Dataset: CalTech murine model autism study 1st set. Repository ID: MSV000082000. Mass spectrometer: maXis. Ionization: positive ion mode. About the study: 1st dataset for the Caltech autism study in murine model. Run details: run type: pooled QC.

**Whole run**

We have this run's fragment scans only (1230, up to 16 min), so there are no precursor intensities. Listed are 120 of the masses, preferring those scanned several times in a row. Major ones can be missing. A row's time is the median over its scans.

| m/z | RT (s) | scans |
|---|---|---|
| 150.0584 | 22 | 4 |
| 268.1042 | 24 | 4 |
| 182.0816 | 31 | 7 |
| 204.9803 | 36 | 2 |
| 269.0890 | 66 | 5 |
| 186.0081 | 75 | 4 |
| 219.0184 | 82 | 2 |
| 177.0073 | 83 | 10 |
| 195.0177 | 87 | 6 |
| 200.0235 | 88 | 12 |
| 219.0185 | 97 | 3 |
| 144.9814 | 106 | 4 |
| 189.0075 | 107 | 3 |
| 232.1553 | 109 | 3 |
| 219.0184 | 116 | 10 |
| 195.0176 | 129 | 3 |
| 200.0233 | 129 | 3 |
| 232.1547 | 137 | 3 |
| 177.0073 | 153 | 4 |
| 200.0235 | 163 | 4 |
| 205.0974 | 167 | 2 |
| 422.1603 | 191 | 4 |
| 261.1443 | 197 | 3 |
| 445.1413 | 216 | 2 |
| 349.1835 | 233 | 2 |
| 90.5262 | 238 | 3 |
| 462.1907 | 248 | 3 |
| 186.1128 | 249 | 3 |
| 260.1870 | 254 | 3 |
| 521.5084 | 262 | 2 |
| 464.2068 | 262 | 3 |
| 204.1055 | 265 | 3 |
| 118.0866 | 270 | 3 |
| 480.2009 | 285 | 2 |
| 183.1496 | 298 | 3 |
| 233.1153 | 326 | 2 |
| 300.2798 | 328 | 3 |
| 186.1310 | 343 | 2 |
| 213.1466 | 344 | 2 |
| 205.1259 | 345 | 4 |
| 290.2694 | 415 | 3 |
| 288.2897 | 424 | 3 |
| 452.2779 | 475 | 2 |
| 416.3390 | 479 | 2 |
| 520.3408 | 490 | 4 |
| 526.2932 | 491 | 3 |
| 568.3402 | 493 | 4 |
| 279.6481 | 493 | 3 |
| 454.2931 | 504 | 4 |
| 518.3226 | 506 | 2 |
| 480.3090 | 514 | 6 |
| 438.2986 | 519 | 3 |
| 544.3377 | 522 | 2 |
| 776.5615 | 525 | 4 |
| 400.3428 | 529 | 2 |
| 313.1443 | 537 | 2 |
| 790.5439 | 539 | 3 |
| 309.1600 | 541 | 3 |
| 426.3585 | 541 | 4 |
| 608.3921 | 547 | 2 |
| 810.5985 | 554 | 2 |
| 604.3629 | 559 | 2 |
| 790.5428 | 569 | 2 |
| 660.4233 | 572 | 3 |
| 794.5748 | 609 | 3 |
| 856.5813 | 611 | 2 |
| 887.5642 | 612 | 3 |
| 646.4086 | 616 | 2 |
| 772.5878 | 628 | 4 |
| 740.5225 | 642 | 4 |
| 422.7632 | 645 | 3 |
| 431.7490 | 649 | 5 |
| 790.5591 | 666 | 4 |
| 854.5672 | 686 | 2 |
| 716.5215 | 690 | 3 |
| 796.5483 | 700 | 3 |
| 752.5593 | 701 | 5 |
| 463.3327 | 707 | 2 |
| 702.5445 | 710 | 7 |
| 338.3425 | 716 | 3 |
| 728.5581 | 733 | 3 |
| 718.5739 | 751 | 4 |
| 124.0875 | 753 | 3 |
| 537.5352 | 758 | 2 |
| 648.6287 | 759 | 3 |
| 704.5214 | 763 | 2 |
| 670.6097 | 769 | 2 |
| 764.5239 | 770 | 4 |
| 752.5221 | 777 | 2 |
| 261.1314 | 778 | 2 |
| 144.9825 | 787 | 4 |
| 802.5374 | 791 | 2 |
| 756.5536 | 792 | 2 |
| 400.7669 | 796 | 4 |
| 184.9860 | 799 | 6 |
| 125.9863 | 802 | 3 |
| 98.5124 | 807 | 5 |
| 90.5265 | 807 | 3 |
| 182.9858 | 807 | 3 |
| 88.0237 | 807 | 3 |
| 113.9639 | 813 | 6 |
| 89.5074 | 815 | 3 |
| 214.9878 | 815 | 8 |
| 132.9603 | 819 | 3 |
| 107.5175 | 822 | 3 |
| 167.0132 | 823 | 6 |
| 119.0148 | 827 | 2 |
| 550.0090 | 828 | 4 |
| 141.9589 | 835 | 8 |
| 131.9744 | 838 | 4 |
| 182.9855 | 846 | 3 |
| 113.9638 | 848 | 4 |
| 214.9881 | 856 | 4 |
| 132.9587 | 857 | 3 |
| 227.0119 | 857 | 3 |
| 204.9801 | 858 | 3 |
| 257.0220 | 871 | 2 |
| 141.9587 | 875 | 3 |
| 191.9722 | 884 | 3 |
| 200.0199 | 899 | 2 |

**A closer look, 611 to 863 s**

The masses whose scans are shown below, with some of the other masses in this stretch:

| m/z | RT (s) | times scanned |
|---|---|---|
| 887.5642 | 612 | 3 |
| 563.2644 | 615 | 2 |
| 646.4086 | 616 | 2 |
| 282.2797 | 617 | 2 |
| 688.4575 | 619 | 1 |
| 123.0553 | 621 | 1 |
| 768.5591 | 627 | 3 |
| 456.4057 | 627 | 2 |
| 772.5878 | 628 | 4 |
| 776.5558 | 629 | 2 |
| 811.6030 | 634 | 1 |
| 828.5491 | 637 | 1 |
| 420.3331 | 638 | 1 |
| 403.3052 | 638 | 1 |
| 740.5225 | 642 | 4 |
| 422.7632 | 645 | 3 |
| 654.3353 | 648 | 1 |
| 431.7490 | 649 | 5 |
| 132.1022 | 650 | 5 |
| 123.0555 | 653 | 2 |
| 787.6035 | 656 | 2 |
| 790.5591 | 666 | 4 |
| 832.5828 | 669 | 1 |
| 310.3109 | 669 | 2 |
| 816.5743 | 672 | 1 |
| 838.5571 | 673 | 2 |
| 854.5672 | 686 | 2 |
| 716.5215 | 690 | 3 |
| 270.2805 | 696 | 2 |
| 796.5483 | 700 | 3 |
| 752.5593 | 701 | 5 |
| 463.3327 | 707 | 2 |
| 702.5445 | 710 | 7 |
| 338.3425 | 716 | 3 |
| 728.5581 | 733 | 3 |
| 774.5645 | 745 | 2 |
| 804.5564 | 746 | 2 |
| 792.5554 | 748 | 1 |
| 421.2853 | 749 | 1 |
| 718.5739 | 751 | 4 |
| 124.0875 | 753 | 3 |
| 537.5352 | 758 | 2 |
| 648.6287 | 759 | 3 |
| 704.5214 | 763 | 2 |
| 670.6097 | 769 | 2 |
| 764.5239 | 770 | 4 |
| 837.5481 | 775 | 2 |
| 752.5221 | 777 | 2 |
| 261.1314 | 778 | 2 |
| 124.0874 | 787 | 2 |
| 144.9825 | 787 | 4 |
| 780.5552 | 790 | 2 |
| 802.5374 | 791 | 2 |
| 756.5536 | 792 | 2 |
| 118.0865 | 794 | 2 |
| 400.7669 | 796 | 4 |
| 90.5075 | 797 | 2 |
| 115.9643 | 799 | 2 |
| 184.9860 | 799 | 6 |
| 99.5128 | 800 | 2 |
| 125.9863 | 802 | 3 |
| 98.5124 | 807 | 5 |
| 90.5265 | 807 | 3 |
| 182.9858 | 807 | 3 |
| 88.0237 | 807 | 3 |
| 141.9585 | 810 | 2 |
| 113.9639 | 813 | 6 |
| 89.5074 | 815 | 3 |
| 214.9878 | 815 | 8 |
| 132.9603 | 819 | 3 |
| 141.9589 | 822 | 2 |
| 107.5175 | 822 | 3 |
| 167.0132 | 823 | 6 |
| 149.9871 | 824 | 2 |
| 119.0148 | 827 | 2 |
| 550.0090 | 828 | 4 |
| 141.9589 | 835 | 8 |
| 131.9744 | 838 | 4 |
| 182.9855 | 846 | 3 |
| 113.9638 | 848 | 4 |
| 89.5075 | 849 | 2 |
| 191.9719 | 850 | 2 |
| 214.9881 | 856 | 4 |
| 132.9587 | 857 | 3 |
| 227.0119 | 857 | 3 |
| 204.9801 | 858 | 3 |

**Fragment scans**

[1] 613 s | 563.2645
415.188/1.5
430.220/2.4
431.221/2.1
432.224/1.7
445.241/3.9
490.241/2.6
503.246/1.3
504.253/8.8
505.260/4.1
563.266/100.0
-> Tentative composition C34H35N4O4+.
Peak assignments: 563.266: C34H35N4O4+ precursor; 505.260: C32H33N4O2+ (C2H2O2 lost); 503.246: C32H31N4O2+ (C2H4O2 lost); 445.241: C32H31NO+•; 432.224: C26H30N3O3+ (C8H5NO lost); 431.221: C29H27N4+ (C5H8O4 lost)

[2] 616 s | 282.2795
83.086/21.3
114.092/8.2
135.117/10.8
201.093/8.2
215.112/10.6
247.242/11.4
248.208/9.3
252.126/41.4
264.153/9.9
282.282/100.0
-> Precursor loses H2O + NH3 to 247.242. No formula scored well. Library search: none.

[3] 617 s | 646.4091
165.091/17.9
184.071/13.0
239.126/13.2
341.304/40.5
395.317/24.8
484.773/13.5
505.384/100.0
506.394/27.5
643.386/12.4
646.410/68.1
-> The ion is C33H61NO9P+. A better scan would help confirm this.
Peak assignments: 506.394: C27H57NO5P+ (C6H4O4 lost); 505.384: C31H53O5+ (C2H8NO4P lost); 395.317: C24H43O4+; 341.304: C21H41O3+; 239.126: C13H19O4+; 165.091: C10H13O2+

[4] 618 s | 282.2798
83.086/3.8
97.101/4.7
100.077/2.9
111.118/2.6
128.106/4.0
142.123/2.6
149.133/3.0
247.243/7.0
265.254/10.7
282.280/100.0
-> The ion is C18H36NO+.

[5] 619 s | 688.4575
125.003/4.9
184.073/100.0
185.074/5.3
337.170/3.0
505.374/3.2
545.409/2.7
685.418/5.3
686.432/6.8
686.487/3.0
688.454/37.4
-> Tentative composition C36H67NO9P+. A better scan would help confirm this.
Peak assignments: 688.454: C36H67NO9P+ precursor; 184.073: C5H15NO4P+

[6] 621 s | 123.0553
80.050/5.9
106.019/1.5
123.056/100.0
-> The ion is C6H7N2O+. A better scan would help confirm this.

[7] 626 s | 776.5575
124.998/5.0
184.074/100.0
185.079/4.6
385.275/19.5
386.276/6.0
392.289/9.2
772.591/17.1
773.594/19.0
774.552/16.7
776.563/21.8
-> Ion C45H79NO7P+, likely [M+H]+ of C45H78NO7P; structure open.
Peak assignments: 776.563: C45H79NO7P+ precursor; 392.289: C20H43NO4P+

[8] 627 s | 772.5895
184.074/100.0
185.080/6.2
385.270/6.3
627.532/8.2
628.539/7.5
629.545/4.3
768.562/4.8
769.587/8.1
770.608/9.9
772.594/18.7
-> Ion C43H83NO8P+, likely [M+H]+ of C43H82NO8P; structure open.
Peak assignments: 629.545: C41H73O4+; 628.539: C37H75NO4P+ (C6H8O4 lost); 627.532: C41H71O4+

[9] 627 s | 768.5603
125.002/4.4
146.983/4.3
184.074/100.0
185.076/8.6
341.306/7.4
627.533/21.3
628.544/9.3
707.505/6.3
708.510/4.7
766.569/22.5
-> Tentatively the lipid SM 37:6;O3 (C42H75N2O7P, [M+NH4]+). A better scan would help confirm this.
Peak assignments: 708.510: C39H71N3O6P+ (C3H8O lost); 707.505: C40H72N2O6P+ (C2H7NO lost)

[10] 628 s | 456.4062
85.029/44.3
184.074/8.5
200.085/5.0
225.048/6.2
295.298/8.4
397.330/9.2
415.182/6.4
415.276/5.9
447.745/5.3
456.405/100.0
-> Tentative composition C27H54NO4+.

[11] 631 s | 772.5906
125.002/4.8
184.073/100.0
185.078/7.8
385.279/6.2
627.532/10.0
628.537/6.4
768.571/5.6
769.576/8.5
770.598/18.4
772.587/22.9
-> Tentative composition C43H83NO8P+.
Peak assignments: 772.587: C43H83NO8P+ precursor; 628.537: C37H75NO4P+ (C6H8O4 lost); 627.532: C41H71O4+; 184.073: C5H15NO4P+

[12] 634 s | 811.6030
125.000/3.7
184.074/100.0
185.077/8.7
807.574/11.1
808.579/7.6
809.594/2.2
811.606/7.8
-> Likely the lipid PC 38:4 (C46H84NO8P, [M+H]+). What was isolated is the M+1 isotope of that ion.

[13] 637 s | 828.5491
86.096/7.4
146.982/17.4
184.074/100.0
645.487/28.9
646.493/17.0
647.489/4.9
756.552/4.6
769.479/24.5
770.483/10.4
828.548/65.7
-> Tentative composition C46H80NNaO8P+.
Peak assignments: 828.548: C46H80NNaO8P+ precursor; 769.479: C43H71NaO8P+ (C3H9N lost); 146.982: C2H5NaO4P+; 86.096: C5H12N+

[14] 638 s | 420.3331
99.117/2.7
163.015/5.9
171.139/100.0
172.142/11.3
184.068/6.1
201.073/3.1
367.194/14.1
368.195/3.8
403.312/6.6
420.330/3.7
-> Tentative composition C22H46NO6+. A better scan would help confirm this.

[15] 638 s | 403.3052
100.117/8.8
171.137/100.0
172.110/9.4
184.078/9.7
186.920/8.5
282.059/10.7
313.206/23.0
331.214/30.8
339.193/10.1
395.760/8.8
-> Tentatively Triethylene glycol bis(2-ethylhexanoate), CCCCC(CC)C(=O)OCCOCCOCCOC(=O)C(CC)CCCC or a related isomer (C22H42O6, [M+H]+).
Peak assignments: 171.137: C10H19O2+
Structure candidates for C22H42O6 [M+H]+, most likely first: Triethylene glycol bis(2-ethylhexanoate), CCCCC(CC)C(=O)OCCOCCOCCOC(=O)C(CC)CCCC (0.14); none of these (0.86)

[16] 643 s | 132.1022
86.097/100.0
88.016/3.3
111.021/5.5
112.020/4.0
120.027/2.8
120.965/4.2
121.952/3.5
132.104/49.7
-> Tentatively Leucine, CC(C)CC(N)C(=O)O or a related isomer (C6H13NO2, [M+H]+).
Peak assignments: 86.097: C5H12N+ (CH2O2 lost)

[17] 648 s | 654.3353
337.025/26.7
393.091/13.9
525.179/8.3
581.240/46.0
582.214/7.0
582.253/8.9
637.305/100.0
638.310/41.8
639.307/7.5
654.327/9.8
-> Tentative composition C33H54NO8P2+. The call may need more than this one scan.
Peak assignments: 654.327: C33H54NO8P2+ precursor; 637.305: C33H51O8P2+ (NH3 lost); 581.240: C29H43O8P2+ (C4H11N lost); 525.179: C25H35O8P2+ (C8H19N lost)
Structure candidates for C33H50O8P2 [M+NH4]+, most likely first: CC(C)(C)c1ccc(OP2(=O)OCC3(CO2)COP(=O)(Oc2ccc(C(C)(C)C)cc2C(C)(C)C)OC3)c(C(C)(C)C)c1 (0.30); none of these (0.70)

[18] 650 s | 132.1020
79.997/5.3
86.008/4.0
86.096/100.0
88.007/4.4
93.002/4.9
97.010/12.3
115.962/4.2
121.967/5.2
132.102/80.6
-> Tentatively Leucine, CC(C)CC(N)C(=O)O or a related isomer (C6H13NO2, [M+H]+).
Peak assignments: 132.102: C6H14NO2+ precursor; 86.096: C5H12N+ (CH2O2 lost)

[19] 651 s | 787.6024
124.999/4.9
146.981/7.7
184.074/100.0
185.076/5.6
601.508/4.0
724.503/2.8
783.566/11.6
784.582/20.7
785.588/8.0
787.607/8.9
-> The ion is C44H85NO8P+. What was isolated is the M+1 isotope of that ion.

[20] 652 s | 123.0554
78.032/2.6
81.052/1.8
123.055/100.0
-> Tentative composition C6H7N2O+. A better scan would help confirm this.

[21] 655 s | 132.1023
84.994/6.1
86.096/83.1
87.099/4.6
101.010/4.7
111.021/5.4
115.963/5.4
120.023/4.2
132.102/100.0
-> Ion C6H14NO2+, likely [M+H]+ of C6H13NO2; structure open. A better scan would help confirm this.
Peak assignments: 132.102: C6H14NO2+ precursor; 86.096: C5H12N+ (CH2O2 lost)
Structure candidates for C6H13NO2 [M+H]+, most likely first: Leucine, CC(C)CC(N)C(=O)O (0.16); Isoleucine, CCC(C)C(N)C(=O)O (0.03); none of these (0.81)

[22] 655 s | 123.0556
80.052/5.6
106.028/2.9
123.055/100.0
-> Tentative composition C6H7N2O+. A better scan would help confirm this.

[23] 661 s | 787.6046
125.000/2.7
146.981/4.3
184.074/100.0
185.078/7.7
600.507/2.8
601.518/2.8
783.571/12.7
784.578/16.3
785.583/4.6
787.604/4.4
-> The ion is C44H85NO8P+. Class: Glycerophospholipids. What was isolated is the M+1 isotope of that ion.

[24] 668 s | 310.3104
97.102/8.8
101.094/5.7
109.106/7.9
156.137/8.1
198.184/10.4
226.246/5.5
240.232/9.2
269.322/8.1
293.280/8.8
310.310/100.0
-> Tentative composition C20H40NO+.

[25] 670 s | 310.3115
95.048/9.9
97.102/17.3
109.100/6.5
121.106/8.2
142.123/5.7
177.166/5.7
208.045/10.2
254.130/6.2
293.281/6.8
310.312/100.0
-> No formula scored well. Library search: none.

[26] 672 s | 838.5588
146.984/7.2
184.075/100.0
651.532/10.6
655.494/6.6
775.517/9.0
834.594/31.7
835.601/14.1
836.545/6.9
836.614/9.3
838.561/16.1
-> Ion C46H81NO10P+, likely [M+H]+ of C46H80NO10P; structure open.
Peak assignments: 838.561: C46H81NO10P+ precursor; 184.075: C12H10NO+; 146.984: C4H4O4P+

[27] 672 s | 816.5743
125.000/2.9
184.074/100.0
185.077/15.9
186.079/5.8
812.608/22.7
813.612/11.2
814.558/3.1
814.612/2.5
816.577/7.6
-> Tentatively the lipid PC 36:3;O2 (C44H82NO10P, [M+H]+).

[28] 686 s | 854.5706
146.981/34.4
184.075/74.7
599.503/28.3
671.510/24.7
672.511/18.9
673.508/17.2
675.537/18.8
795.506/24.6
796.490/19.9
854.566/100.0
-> Likely the lipid PC 42:9;O (C50H82NO9P, [M+H-H2O]+).
Peak assignments: 854.566: C50H81NO8P+ precursor; 796.490: C46H71NO8P+ (C4H10 lost); 599.503: C39H67O4+; 184.075: C12H10NO+

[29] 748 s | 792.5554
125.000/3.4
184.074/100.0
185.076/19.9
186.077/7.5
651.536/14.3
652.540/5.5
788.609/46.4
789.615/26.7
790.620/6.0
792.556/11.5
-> The ion is C45H79NO8P+. A better scan would help confirm this.
Peak assignments: 792.556: C45H79NO8P+ precursor; 651.536: C43H71O4+ (C2H8NO4P lost)

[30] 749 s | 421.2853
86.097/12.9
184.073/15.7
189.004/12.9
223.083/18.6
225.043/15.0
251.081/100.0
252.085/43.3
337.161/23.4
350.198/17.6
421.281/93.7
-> Ion C27H37N2O2+, likely [M+H]+ of C27H36N2O2; structure open.

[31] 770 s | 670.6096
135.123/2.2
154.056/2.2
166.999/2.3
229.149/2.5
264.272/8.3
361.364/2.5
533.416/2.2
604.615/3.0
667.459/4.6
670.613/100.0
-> The ion is C42H81NNaO3+. Another ion of the same compound would help confirm this.

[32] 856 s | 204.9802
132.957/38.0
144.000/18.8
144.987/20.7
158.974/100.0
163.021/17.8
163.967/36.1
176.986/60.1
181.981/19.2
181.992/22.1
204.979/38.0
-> Tentative composition C6H5O6S+. A better scan would help confirm this. Some main peaks are unassigned, so the spectrum may be mixed.

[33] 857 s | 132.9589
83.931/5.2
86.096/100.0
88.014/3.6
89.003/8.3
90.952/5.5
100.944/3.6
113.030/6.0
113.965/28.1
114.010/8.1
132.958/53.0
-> Probably not a sample metabolite as such: iron adduct ion, FeC2H5O3+. A better scan would help confirm this.

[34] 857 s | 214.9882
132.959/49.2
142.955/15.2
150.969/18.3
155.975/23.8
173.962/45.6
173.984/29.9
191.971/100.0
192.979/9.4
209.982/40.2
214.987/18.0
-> Reads as inorganic or metal-containing ion.

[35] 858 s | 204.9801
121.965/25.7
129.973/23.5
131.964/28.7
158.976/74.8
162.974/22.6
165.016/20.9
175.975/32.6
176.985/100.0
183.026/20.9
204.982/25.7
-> Tentative composition C6H5O6S+. A better scan would help confirm this. Some main peaks are unassigned, so the spectrum may be mixed.

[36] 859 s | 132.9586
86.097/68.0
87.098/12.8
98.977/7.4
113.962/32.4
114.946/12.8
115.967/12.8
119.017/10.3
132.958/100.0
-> Probably not a sample metabolite as such: iron adduct ion, FeC2H5O3+. A better scan would help confirm this.

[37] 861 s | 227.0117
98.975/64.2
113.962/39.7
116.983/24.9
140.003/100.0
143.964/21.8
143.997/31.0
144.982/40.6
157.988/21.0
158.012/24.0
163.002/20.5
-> Candidate ion formulas, none certain: C8H7N2O4S+, score 0.15. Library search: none.

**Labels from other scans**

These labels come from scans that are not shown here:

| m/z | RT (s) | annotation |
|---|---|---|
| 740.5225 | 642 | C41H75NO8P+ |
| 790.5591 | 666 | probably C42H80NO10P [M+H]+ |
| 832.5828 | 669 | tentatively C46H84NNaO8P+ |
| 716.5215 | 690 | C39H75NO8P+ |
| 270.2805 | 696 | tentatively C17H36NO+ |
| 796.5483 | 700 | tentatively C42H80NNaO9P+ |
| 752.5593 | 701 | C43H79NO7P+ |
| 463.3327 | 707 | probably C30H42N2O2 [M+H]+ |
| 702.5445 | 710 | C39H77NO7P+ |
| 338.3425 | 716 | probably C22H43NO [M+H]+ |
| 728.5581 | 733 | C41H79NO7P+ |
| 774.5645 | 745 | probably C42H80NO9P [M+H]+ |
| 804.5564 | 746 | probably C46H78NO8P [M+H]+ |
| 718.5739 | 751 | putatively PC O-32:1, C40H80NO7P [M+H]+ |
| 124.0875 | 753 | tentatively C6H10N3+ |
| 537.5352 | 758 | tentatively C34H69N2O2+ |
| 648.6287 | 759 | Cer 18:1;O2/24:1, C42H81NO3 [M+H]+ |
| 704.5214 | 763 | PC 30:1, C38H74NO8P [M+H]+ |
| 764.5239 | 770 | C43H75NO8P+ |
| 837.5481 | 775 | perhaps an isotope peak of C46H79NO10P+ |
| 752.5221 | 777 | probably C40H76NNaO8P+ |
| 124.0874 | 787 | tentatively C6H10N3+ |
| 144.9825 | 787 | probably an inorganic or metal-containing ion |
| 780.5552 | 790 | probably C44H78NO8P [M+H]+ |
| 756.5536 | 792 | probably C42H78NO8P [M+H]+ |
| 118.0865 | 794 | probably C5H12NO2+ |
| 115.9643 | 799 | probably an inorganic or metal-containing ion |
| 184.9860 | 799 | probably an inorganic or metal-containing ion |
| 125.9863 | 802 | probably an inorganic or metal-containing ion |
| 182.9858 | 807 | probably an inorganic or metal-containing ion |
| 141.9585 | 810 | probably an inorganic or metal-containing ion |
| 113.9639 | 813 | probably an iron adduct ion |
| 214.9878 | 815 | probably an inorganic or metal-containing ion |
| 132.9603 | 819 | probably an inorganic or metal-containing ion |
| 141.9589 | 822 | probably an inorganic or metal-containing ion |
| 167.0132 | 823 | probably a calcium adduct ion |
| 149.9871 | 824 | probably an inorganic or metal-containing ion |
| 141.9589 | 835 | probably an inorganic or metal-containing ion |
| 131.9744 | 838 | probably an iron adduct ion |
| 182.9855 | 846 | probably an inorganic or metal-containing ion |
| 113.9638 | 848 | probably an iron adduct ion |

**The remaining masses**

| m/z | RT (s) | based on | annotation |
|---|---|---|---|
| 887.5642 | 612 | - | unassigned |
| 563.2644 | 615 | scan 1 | tentatively C34H35N4O4+ |
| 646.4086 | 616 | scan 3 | probably C33H61NO9P+ |
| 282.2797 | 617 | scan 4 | probably C18H36NO+ |
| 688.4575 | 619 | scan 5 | tentatively C36H67NO9P+ |
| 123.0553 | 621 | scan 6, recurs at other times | probably C6H7N2O+ (perhaps background, or a peak's tail) |
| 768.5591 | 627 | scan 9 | tentatively SM 37:6;O3, C42H75N2O7P [M+NH4]+ |
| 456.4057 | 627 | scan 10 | tentatively C27H54NO4+ |
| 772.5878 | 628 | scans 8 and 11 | probably C43H82NO8P [M+H]+ |
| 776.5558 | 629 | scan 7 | probably C45H78NO7P [M+H]+ |
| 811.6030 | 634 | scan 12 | perhaps an isotope peak of C46H85NO8P+ |
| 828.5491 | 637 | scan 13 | tentatively C46H80NNaO8P+ |
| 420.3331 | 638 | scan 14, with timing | probably [M+NH4]+ of the molecule that gives 403.3052 (tentatively Triethylene glycol bis(2-ethylhexanoate) or an isomer), usually a lab contaminant |
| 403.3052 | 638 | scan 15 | tentatively Triethylene glycol bis(2-ethylhexanoate) or an isomer, C22H42O6 [M+H]+, usually a lab contaminant |
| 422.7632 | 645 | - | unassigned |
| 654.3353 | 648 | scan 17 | tentatively C33H54NO8P2+ |
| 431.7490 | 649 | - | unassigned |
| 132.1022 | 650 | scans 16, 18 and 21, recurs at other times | tentatively Leucine or an isomer, C6H13NO2 [M+H]+ (perhaps background, or a peak's tail) |
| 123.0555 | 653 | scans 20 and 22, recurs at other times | tentatively C6H7N2O+ (perhaps background, or a peak's tail) |
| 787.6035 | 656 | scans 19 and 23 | perhaps an isotope peak of C44H85NO8P+ |
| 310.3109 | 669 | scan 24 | tentatively C20H40NO+ |
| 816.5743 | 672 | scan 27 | tentatively PC 36:3;O2, C44H82NO10P [M+H]+ |
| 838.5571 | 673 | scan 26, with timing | probably C46H80NO10P [M+H]+, though it may just be [M+Na]+ of the molecule that gives 816.5743 (tentatively PC 36:3;O2) |
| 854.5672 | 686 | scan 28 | likely PC 42:9;O, C50H82NO9P [M+H-H2O]+ |
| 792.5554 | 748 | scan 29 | probably C45H79NO8P+ |
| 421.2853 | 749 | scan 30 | probably C27H36N2O2 [M+H]+ |
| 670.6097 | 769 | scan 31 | probably C42H81NNaO3+ |
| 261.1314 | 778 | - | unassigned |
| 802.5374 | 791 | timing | probably [M+Na]+ of the molecule that gives 780.5552 (C44H78NO8P) |
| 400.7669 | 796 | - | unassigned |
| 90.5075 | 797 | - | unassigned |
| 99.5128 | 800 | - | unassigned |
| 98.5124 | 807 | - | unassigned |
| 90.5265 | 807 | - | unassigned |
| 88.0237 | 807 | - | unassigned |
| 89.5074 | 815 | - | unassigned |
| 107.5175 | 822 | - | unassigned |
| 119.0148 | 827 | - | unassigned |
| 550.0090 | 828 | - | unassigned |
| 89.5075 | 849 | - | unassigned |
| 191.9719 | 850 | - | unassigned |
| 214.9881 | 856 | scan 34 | probably an inorganic or metal-containing ion |
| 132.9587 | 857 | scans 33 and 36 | probably an iron adduct ion |
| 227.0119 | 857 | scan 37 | unassigned |
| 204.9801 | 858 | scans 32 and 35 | tentatively C6H5O6S+ (the spectrum may be mixed) |

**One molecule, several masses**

- At 638 s, 2 masses probably come from one molecule, tentatively Triethylene glycol bis(2-ethylhexanoate) or an isomer (C22H42O6), usually a lab contaminant: 403.3052 [M+H]+ and 420.3331 [M+NH4]+.
- At 790 s, 2 masses probably come from one molecule, C44H78NO8P: 780.5552 [M+H]+ and 802.5374 [M+Na]+.